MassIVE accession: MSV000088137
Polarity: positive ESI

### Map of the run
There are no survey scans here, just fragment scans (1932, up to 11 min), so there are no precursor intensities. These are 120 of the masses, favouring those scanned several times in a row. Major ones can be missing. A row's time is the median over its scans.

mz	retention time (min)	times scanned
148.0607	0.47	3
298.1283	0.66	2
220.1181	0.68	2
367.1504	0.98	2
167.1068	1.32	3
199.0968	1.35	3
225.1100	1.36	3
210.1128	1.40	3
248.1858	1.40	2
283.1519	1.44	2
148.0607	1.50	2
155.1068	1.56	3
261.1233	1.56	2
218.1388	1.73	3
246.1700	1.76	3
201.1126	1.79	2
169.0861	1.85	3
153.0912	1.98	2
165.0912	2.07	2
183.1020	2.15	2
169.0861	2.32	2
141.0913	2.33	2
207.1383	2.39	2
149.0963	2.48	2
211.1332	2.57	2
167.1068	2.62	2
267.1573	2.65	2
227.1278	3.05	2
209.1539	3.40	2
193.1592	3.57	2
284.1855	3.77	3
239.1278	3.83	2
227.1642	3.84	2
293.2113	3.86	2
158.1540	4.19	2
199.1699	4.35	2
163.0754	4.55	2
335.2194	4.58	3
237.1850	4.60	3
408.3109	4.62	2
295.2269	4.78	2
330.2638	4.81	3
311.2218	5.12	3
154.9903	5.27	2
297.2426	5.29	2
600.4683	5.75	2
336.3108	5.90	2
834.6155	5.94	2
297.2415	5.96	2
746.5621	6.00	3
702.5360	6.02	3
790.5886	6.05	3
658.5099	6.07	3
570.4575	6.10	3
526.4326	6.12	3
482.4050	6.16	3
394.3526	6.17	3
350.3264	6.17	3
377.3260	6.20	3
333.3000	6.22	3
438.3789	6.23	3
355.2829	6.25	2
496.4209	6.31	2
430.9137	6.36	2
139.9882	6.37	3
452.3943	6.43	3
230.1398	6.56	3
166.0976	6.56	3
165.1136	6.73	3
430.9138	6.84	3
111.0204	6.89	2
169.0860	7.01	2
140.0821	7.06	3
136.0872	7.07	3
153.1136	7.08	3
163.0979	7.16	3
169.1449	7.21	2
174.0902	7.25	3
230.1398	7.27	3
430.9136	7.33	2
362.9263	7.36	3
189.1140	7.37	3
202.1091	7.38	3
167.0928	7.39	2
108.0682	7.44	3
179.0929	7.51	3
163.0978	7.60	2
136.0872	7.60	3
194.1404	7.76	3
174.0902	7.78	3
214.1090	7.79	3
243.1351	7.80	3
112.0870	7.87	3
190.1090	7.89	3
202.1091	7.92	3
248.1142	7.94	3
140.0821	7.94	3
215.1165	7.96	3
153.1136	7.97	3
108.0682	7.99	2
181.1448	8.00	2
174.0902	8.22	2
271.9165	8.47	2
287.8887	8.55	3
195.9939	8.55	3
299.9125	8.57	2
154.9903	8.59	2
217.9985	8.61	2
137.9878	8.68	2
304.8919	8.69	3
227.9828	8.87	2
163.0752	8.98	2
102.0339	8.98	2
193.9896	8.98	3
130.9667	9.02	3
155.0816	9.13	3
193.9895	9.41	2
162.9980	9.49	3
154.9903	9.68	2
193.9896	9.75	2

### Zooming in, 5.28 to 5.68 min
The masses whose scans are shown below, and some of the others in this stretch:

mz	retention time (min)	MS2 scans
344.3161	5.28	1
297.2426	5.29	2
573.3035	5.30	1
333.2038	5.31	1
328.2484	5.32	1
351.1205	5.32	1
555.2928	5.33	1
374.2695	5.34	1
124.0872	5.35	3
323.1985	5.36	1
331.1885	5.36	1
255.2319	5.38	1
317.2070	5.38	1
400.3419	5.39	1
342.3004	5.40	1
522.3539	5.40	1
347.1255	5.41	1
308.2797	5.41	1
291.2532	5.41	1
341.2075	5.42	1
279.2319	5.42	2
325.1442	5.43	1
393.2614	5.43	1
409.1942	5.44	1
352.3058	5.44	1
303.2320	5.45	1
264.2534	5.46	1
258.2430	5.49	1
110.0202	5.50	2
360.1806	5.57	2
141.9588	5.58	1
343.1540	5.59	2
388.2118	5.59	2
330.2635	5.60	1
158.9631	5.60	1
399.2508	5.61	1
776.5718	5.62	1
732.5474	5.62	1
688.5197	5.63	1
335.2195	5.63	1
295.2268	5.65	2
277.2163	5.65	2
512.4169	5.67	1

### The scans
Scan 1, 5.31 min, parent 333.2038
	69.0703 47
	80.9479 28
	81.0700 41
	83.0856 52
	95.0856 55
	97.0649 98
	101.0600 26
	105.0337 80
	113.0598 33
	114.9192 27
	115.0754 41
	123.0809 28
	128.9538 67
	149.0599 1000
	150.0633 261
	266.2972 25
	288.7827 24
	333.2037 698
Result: The ion is C18H30NaO4+. Another ion of the same compound would help confirm this.
Peaks: 333.2037 precursor; 149.0599 C9H9O2+; 115.0754 C6H11O2+; 105.0337 C7H5O+; 97.0649 C6H9O+; 95.0856 C7H11+; 83.0856 C6H11+; 81.0700 C6H9+; 69.0703 C5H9+

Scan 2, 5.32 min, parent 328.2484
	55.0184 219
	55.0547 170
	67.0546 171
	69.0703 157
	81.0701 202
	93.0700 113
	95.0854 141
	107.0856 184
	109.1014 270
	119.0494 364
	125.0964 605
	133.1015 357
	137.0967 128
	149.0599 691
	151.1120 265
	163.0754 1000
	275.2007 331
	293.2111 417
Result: The ion is C18H34NO4+.
Peaks: 293.2111 C18H29O3+ (H2O + NH3 lost); 275.2007 C18H27O2+ (2 H2O + NH3 lost); 163.0754 C10H11O2+; 151.1120 C10H15O+ (C8H19NO3 lost); 149.0599 C9H9O2+; 137.0967 C9H13O+ (C9H21NO3 lost); 133.1015 C10H13+; 125.0964 C8H13O+; 119.0494 C8H7O+; 109.1014 C8H13+; 107.0856 C8H11+; 95.0854 C7H11+; 93.0700 C7H9+; 81.0701 C6H9+; 69.0703 C5H9+; 67.0546 C5H7+; 55.0547 C4H7+; 55.0184 C3H3O+

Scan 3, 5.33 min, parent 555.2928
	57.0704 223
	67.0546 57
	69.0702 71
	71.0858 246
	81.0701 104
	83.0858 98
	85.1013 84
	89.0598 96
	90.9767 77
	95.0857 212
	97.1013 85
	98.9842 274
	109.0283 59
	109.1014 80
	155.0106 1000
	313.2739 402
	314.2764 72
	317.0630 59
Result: Probably LPI 16:0, C25H49O12P, as [M+H-H2O]+.
Peaks: 317.0630 C9H18O10P+; 313.2739 C19H37O3+; 155.0106 C3H8O5P+; 109.1014 C8H13+; 109.0283 C6H5O2+; 98.9842 H4O4P+; 97.1013 C7H13+; 95.0857 C7H11+; 89.0598 C4H9O2+; 85.1013 C6H13+; 83.0858 C6H11+; 81.0701 C6H9+; 71.0858 C5H11+; 69.0702 C5H9+; 67.0546 C5H7+; 57.0704 C4H9+

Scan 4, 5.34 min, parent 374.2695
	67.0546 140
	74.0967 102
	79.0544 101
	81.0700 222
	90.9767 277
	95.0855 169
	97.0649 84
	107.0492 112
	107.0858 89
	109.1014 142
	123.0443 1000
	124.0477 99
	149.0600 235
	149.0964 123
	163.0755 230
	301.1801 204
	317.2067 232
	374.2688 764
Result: C23H36NO3+; most likely C23H35NO3 as [M+H]+. No structure assigned.
Peaks: 374.2688 precursor; 301.1801 C19H25O3+ (C4H11N lost); 163.0755 C10H11O2+; 149.0964 C10H13O+; 149.0600 C9H9O2+; 123.0443 C7H7O2+; 109.1014 C8H13+; 107.0858 C8H11+; 107.0492 C7H7O+; 97.0649 C6H9O+; 95.0855 C7H11+; 81.0700 C6H9+; 79.0544 C6H7+; 74.0967 C4H12N+; 67.0546 C5H7+

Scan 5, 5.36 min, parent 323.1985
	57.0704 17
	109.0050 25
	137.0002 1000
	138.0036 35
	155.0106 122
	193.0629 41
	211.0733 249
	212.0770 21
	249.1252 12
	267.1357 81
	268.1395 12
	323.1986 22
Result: [M+H]+ of C15H31O5P, probably butyl 3-dibutoxyphosphorylpropanoate, CCCCOC(=O)CCP(=O)(OCCCC)OCCCC. Likely class: Organic phosphonic acids and derivatives.
Peaks: 323.1986 precursor; 267.1357 C11H24O5P+ (C4H8 lost); 211.0733 C7H16O5P+ (C8H16 lost); 193.0629 C7H14O4P+ (C8H18O lost); 155.0106 C3H8O5P+ (C12H24 lost); 137.0002 C3H6O4P+ (C12H26O lost)
Structure candidates for C15H31O5P [M+H]+, most likely first: 73% butyl 3-dibutoxyphosphorylpropanoate, CCCCOC(=O)CCP(=O)(OCCCC)OCCCC; 27% something else

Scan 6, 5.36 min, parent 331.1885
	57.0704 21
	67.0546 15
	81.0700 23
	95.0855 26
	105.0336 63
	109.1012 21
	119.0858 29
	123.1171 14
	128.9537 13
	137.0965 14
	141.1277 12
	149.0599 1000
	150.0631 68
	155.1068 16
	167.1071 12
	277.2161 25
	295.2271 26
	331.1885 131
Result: [M+Na]+ of C18H28O4; best candidate, uncertain: 2-(2-heptoxyethoxy)ethyl benzoate, CCCCCCCOCCOCCOC(=O)c1ccccc1.
Peaks: 331.1885 precursor; 149.0599 C9H9O2+ (C9H19NaO2 lost); 105.0336 C7H5O+
Structure candidates for C18H28O4 [M+Na]+, most likely first: 55% 2-(2-heptoxyethoxy)ethyl benzoate, CCCCCCCOCCOCCOC(=O)c1ccccc1; 45% something else

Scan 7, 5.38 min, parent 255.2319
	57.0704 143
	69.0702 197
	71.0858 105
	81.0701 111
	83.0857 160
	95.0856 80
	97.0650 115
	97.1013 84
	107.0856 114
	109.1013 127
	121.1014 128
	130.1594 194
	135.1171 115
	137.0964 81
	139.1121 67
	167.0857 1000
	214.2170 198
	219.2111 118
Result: The ion is C16H31O2+.
Peaks: 219.2111 C16H27+ (2 H2O lost); 139.1121 C9H15O+ (C7H16O lost); 137.0964 C9H13O+; 135.1171 C10H15+; 121.1014 C9H13+; 109.1013 C8H13+ (C8H18O2 lost); 107.0856 C8H11+; 97.1013 C7H13+ (C9H18O2 lost); 97.0650 C6H9O+ (C10H22O lost); 95.0856 C7H11+ (C9H20O2 lost); 83.0857 C6H11+ (C10H20O2 lost); 81.0701 C6H9+ (C10H22O2 lost); 71.0858 C5H11+ (C11H20O2 lost); 69.0702 C5H9+ (C11H22O2 lost); 57.0704 C4H9+ (C12H22O2 lost)

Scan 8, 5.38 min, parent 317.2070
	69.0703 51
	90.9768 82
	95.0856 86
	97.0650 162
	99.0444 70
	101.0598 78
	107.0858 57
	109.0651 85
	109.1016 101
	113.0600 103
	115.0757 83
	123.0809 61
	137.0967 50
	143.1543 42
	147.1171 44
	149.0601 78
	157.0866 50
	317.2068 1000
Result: Formula candidates: C15H29N2O5+, score 0.47. Fragments with one fitting formula: 157.0866 C8H13O3+, 147.1171 C11H15+, 143.1543 C8H19N2+, 137.0967 C9H13O+, 123.0809 C8H11O+, 115.0757 C6H11O2+, 113.0600 C6H9O2+, 109.1016 C8H13+, 109.0651 C7H9O+, 107.0858 C8H11+, 101.0598 C5H9O2+, 99.0444 C5H7O2+, 97.0650 C6H9O+, 95.0856 C7H11+, 69.0703 C5H9+.

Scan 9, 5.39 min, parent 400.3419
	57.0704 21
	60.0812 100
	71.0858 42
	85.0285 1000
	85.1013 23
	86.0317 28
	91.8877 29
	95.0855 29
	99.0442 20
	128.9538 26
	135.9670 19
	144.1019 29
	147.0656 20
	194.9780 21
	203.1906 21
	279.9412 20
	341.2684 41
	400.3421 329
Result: The ion is C23H46NO4+. Likely class: Fatty Acyls.
Peaks: 400.3421 precursor; 341.2684 C20H37O4+ (C3H9N lost); 85.0285 C4H5O2+; 71.0858 C5H11+; 60.0812 C3H10N+

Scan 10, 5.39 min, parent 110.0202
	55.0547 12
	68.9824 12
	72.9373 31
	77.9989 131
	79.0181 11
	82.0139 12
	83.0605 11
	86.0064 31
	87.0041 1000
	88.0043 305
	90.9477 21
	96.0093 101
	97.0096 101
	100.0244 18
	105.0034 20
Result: Likely inorganic or metal-containing ion.

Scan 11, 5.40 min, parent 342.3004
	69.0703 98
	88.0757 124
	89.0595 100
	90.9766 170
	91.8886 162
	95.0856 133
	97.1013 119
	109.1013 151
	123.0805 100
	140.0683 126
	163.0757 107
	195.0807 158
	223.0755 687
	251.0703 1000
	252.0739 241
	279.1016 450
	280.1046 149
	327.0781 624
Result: Ion formula probably C20H40NO3+. This scan alone may not settle the call. Some main peaks are unassigned, so the spectrum may be mixed.

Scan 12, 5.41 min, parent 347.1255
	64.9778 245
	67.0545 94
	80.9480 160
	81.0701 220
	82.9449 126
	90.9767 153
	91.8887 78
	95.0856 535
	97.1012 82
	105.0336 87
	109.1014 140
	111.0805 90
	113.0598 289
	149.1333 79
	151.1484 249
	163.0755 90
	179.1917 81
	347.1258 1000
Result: C20H20NaO4+; most likely C20H20O4 as [M+Na]+. No structure assigned. Another ion of the same compound would help confirm this.
Peaks: 347.1258 precursor; 163.0755 C10H11O2+ (C10H9NaO2 lost); 113.0598 C6H9O2+; 111.0805 C7H11O+; 109.1014 C8H13+; 105.0336 C7H5O+; 97.1012 C7H13+; 95.0856 C7H11+; 81.0701 C6H9+; 67.0545 C5H7+

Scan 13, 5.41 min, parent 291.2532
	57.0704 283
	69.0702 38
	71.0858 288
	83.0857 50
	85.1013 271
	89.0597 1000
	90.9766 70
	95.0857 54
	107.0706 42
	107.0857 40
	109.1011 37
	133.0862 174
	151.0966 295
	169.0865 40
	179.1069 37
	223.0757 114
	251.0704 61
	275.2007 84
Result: Tentatively 2-[2-(2-decoxyethoxy)ethoxy]ethanol, CCCCCCCCCCOCCOCCOCCO or a related isomer (C16H34O4, [M+H]+). Likely class: Organooxygen compounds.
Peaks: 151.0966 C6H15O4+ (C10H20 lost); 107.0706 C4H11O3+ (C12H24O lost); 95.0857 C7H11+; 85.1013 C6H13+; 83.0857 C6H11+; 71.0858 C5H11+; 57.0704 C4H9+

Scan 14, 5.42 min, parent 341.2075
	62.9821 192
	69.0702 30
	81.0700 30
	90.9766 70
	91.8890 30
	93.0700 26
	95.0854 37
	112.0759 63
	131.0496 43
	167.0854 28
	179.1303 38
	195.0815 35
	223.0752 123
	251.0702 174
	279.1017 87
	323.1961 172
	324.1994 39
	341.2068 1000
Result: Precursor loses H2O to 323.1961. Fragments with one fitting formula: 112.0759 C6H10NO+, 95.0854 C7H11+, 93.0700 C7H9+, 81.0700 C6H9+, 69.0702 C5H9+.

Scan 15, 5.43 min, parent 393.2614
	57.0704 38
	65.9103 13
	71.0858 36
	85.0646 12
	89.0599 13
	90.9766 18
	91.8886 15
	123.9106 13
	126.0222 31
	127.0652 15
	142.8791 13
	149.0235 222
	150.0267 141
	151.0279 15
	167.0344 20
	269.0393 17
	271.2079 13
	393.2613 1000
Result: Fragments with one fitting formula: 89.0599 C4H9O2+, 85.0646 C5H9O+, 71.0858 C5H11+, 57.0704 C4H9+.

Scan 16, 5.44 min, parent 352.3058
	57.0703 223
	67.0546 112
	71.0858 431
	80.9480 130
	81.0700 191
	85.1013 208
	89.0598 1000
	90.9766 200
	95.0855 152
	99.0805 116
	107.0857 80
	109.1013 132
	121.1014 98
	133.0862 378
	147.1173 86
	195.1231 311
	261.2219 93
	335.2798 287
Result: C18H42NO5+; most likely C18H38O5 as [M+NH4]+. No structure assigned. Likely class: Organooxygen compounds.
Peaks: 335.2798 C18H39O5+ (NH3 lost); 195.1231 C8H19O5+ (C10H23N lost); 147.1173 C11H15+; 121.1014 C9H13+; 109.1013 C8H13+; 107.0857 C8H11+; 99.0805 C6H11O+; 95.0855 C7H11+; 85.1013 C6H13+; 81.0700 C6H9+; 71.0858 C5H11+; 67.0546 C5H7+; 57.0703 C4H9+
Structure candidates for C18H38O5 [M+NH4]+, most likely first: 44% 2-[2-[2-(2-decoxyethoxy)ethoxy]ethoxy]ethanol, CCCCCCCCCCOCCOCCOCCOCCO; 4% 2-[2-[2-[2-(8-methylnonoxy)ethoxy]ethoxy]ethoxy]ethanol, CC(C)CCCCCCCOCCOCCOCCOCCO; 52% something else

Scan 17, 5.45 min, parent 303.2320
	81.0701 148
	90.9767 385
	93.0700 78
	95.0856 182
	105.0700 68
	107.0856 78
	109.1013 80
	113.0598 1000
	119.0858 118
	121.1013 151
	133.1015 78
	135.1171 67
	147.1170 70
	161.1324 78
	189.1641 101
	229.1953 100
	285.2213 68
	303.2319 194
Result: The ion is C20H31O2+.
Peaks: 303.2319 precursor; 285.2213 C20H29O+ (H2O lost); 229.1953 C17H25+ (C3H6O2 lost); 189.1641 C14H21+ (C6H10O2 lost); 161.1324 C12H17+ (C8H14O2 lost); 147.1170 C11H15+ (C9H16O2 lost); 135.1171 C10H15+ (C10H16O2 lost); 133.1015 C10H13+ (C10H18O2 lost); 121.1013 C9H13+ (C11H18O2 lost); 119.0858 C9H11+ (C11H20O2 lost); 113.0598 C6H9O2+ (C14H22 lost); 109.1013 C8H13+ (C12H18O2 lost); 107.0856 C8H11+ (C12H20O2 lost); 105.0700 C8H9+ (C12H22O2 lost); 95.0856 C7H11+; 93.0700 C7H9+; 81.0701 C6H9+

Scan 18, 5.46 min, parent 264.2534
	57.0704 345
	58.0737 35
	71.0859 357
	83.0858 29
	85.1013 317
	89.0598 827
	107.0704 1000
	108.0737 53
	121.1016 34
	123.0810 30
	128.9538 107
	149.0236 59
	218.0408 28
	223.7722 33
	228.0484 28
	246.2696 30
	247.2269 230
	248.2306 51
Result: C14H34NO3+; most likely C14H30O3 as [M+NH4]+. No structure assigned.
Peaks: 247.2269 C14H31O3+ (NH3 lost); 107.0704 C4H11O3+ (C10H23N lost); 85.1013 C6H13+; 71.0859 C5H11+; 57.0704 C4H9+
Structure candidates for C14H30O3 [M+NH4]+, most likely first: 24% 2-(2-decoxyethoxy)ethanol, CCCCCCCCCCOCCOCCO; 8% 2-[2-(8-methylnonoxy)ethoxy]ethanol, CC(C)CCCCCCCOCCOCCO; 4% 2-[2-(7-methylnonoxy)ethoxy]ethanol, CCC(C)CCCCCCOCCOCCO; 64% something else

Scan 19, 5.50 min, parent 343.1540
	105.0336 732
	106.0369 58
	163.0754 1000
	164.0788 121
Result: [M+H]+ of C20H22O5; best candidate, uncertain: Di(propylene glycol) dibenzoate, CC(COCC(C)OC(=O)c1ccccc1)OC(=O)c1ccccc1. Likely class: Benzene and substituted derivatives.
Peaks: 163.0754 C10H11O2+ (C10H12O3 lost); 105.0336 C7H5O+
Structure candidates for C20H22O5 [M+H]+, most likely first: 61% Di(propylene glycol) dibenzoate, CC(COCC(C)OC(=O)c1ccccc1)OC(=O)c1ccccc1; 11% 2-(2-benzoyloxypropoxy)propyl benzoate, CC(COC(=O)c1ccccc1)OCC(C)OC(=O)c1ccccc1; 10% 3-(3-benzoyloxypropoxy)propyl benzoate, O=C(OCCCOCCCOC(=O)c1ccccc1)c1ccccc1; 9% 2-(1-benzoyloxypropan-2-yloxy)propyl benzoate, CC(COC(=O)c1ccccc1)OC(C)COC(=O)c1ccccc1; 9% something else

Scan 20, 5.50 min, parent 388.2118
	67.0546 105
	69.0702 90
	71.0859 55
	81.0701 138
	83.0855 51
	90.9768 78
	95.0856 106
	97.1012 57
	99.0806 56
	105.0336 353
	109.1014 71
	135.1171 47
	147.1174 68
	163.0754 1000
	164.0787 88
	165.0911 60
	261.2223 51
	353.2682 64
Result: The ion is C22H30NO5+.
Peaks: 165.0911 C10H13O2+; 163.0754 C10H11O2+; 147.1174 C11H15+; 135.1171 C10H15+; 109.1014 C8H13+; 105.0336 C7H5O+; 99.0806 C6H11O+; 97.1012 C7H13+; 95.0856 C7H11+; 83.0855 C6H11+; 81.0701 C6H9+; 71.0859 C5H11+; 69.0702 C5H9+; 67.0546 C5H7+

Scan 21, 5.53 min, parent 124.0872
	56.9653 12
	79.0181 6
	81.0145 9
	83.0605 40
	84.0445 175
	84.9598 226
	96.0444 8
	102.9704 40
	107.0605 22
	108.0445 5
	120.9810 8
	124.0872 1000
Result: Ion formula probably C6H10N3+. The call may need more than this one scan.

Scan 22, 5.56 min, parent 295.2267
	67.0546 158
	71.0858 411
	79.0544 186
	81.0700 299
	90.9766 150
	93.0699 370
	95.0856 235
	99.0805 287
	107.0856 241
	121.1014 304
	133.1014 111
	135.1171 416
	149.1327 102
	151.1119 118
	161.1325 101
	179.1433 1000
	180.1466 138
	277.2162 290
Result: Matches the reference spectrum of FA 18:3;O: C18H30O3, ion [M+H]+. Only the carbons, unsaturation and extra oxygens of the chain are known. Compound class: fatty acid.
Peaks: 277.2162 C18H29O2+ (H2O lost); 179.1433 C12H19O+ (C6H12O2 lost); 161.1325 C12H17+ (C6H14O3 lost); 151.1119 C10H15O+ (C8H16O2 lost); 149.1327 C11H17+ (C7H14O3 lost); 135.1171 C10H15+ (C8H16O3 lost); 133.1014 C10H13+ (C8H18O3 lost); 121.1014 C9H13+ (C9H18O3 lost); 107.0856 C8H11+ (C10H20O3 lost); 99.0805 C6H11O+ (C12H20O2 lost); 95.0856 C7H11+; 93.0699 C7H9+; 81.0700 C6H9+; 79.0544 C6H7+; 71.0858 C5H11+; 67.0546 C5H7+

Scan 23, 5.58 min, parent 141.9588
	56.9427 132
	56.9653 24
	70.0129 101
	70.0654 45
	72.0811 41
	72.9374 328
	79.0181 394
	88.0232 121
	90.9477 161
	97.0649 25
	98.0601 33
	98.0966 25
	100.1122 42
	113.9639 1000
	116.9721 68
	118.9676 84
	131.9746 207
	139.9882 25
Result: Likely inorganic or metal-containing ion.

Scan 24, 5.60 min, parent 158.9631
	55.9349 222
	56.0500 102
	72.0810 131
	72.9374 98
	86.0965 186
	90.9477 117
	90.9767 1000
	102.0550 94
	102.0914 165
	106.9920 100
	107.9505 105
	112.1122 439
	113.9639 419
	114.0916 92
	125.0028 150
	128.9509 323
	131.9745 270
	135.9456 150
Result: Likely salt cluster ion.

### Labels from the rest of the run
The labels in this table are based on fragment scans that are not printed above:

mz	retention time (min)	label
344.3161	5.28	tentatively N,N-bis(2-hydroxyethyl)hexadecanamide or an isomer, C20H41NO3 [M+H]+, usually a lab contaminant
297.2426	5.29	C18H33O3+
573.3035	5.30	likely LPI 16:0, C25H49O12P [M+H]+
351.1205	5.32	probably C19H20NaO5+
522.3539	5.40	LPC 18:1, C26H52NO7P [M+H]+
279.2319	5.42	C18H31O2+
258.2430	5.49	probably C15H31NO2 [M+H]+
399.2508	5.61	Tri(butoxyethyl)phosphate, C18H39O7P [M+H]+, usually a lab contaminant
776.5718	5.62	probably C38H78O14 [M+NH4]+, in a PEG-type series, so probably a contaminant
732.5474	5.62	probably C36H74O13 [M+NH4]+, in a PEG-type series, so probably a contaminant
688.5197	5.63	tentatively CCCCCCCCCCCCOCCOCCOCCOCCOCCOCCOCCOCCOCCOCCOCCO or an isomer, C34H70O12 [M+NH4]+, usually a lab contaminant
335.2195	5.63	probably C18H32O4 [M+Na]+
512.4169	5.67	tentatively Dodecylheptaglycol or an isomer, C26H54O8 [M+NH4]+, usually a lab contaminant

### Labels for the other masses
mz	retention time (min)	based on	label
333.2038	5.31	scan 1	probably C18H30NaO4+
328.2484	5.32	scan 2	C18H34NO4+
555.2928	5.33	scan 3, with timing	probably [M+H-H2O]+ of the molecule that gives 573.3035 (likely LPI 16:0)
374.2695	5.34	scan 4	probably C23H35NO3 [M+H]+
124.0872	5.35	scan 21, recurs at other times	tentatively C6H10N3+ (perhaps background, or a peak's tail)
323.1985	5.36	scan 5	likely butyl 3-dibutoxyphosphorylpropanoate, C15H31O5P [M+H]+, usually a lab contaminant
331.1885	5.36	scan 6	tentatively 2-(2-heptoxyethoxy)ethyl benzoate, C18H28O4 [M+Na]+, usually a lab contaminant
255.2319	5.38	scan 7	C16H31O2+
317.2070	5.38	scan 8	unknown
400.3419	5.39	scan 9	C23H46NO4+
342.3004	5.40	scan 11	tentatively C20H40NO3+ (the spectrum may be mixed)
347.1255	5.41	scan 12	probably C20H20O4 [M+Na]+
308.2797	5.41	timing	probably [M+NH4]+ of the molecule that gives 291.2532 (tentatively 2-[2-(2-decoxyethoxy)ethoxy]ethanol or an isomer), usually a lab contaminant
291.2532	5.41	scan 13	tentatively 2-[2-(2-decoxyethoxy)ethoxy]ethanol or an isomer, C16H34O4 [M+H]+, usually a lab contaminant
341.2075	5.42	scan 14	unknown
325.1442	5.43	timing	probably [M+H]+ of the molecule that gives 347.1255 (C20H20O4)
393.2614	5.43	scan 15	unknown
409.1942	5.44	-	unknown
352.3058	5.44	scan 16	probably C18H38O5 [M+NH4]+
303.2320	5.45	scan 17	C20H31O2+
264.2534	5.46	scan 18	probably C14H30O3 [M+NH4]+
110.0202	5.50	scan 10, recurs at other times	probably an inorganic or metal-containing ion (perhaps background, or a peak's tail)
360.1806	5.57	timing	probably [M+NH4]+ of the molecule that gives 343.1540 (tentatively Di(propylene glycol) dibenzoate), usually a lab contaminant
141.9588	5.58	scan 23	probably an inorganic or metal-containing ion
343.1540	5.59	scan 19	tentatively Di(propylene glycol) dibenzoate, C20H22O5 [M+H]+, usually a lab contaminant
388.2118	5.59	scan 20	C22H30NO5+
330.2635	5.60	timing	probably [M+NH4]+ of the molecule that gives 335.2195 (C18H32O4)
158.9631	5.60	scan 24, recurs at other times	probably a salt cluster ion (perhaps background, or a peak's tail)
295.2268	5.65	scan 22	putatively FA 18:3;O, C18H30O3 [M+H]+
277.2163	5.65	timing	probably [M+H-H2O]+ of the molecule that gives 295.2268 (putatively FA 18:3;O)

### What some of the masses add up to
- At 5.30 min, 2 masses probably come from one molecule, likely LPI 16:0 (C25H49O12P): 573.3035 [M+H]+ and 555.2928 [M+H-H2O]+.
- At 5.41 min, 2 masses probably come from one molecule, C20H20O4: 347.1255 [M+Na]+ and 325.1442 [M+H]+.
- At 5.41 min, 2 masses probably come from one molecule, tentatively 2-[2-(2-decoxyethoxy)ethoxy]ethanol or an isomer (C16H34O4), usually a lab contaminant: 291.2532 [M+H]+ and 308.2797 [M+NH4]+.
- At 5.59 min, 2 masses probably come from one molecule, tentatively Di(propylene glycol) dibenzoate (C20H22O5), usually a lab contaminant: 343.1540 [M+H]+ and 360.1806 [M+NH4]+.
- At 5.63 min, 2 masses probably come from one molecule, C18H32O4: 335.2195 [M+Na]+ and 330.2635 [M+NH4]+.
- At 5.65 min, 2 masses probably come from one molecule, putatively FA 18:3;O (C18H30O3): 295.2268 [M+H]+ and 277.2163 [M+H-H2O]+.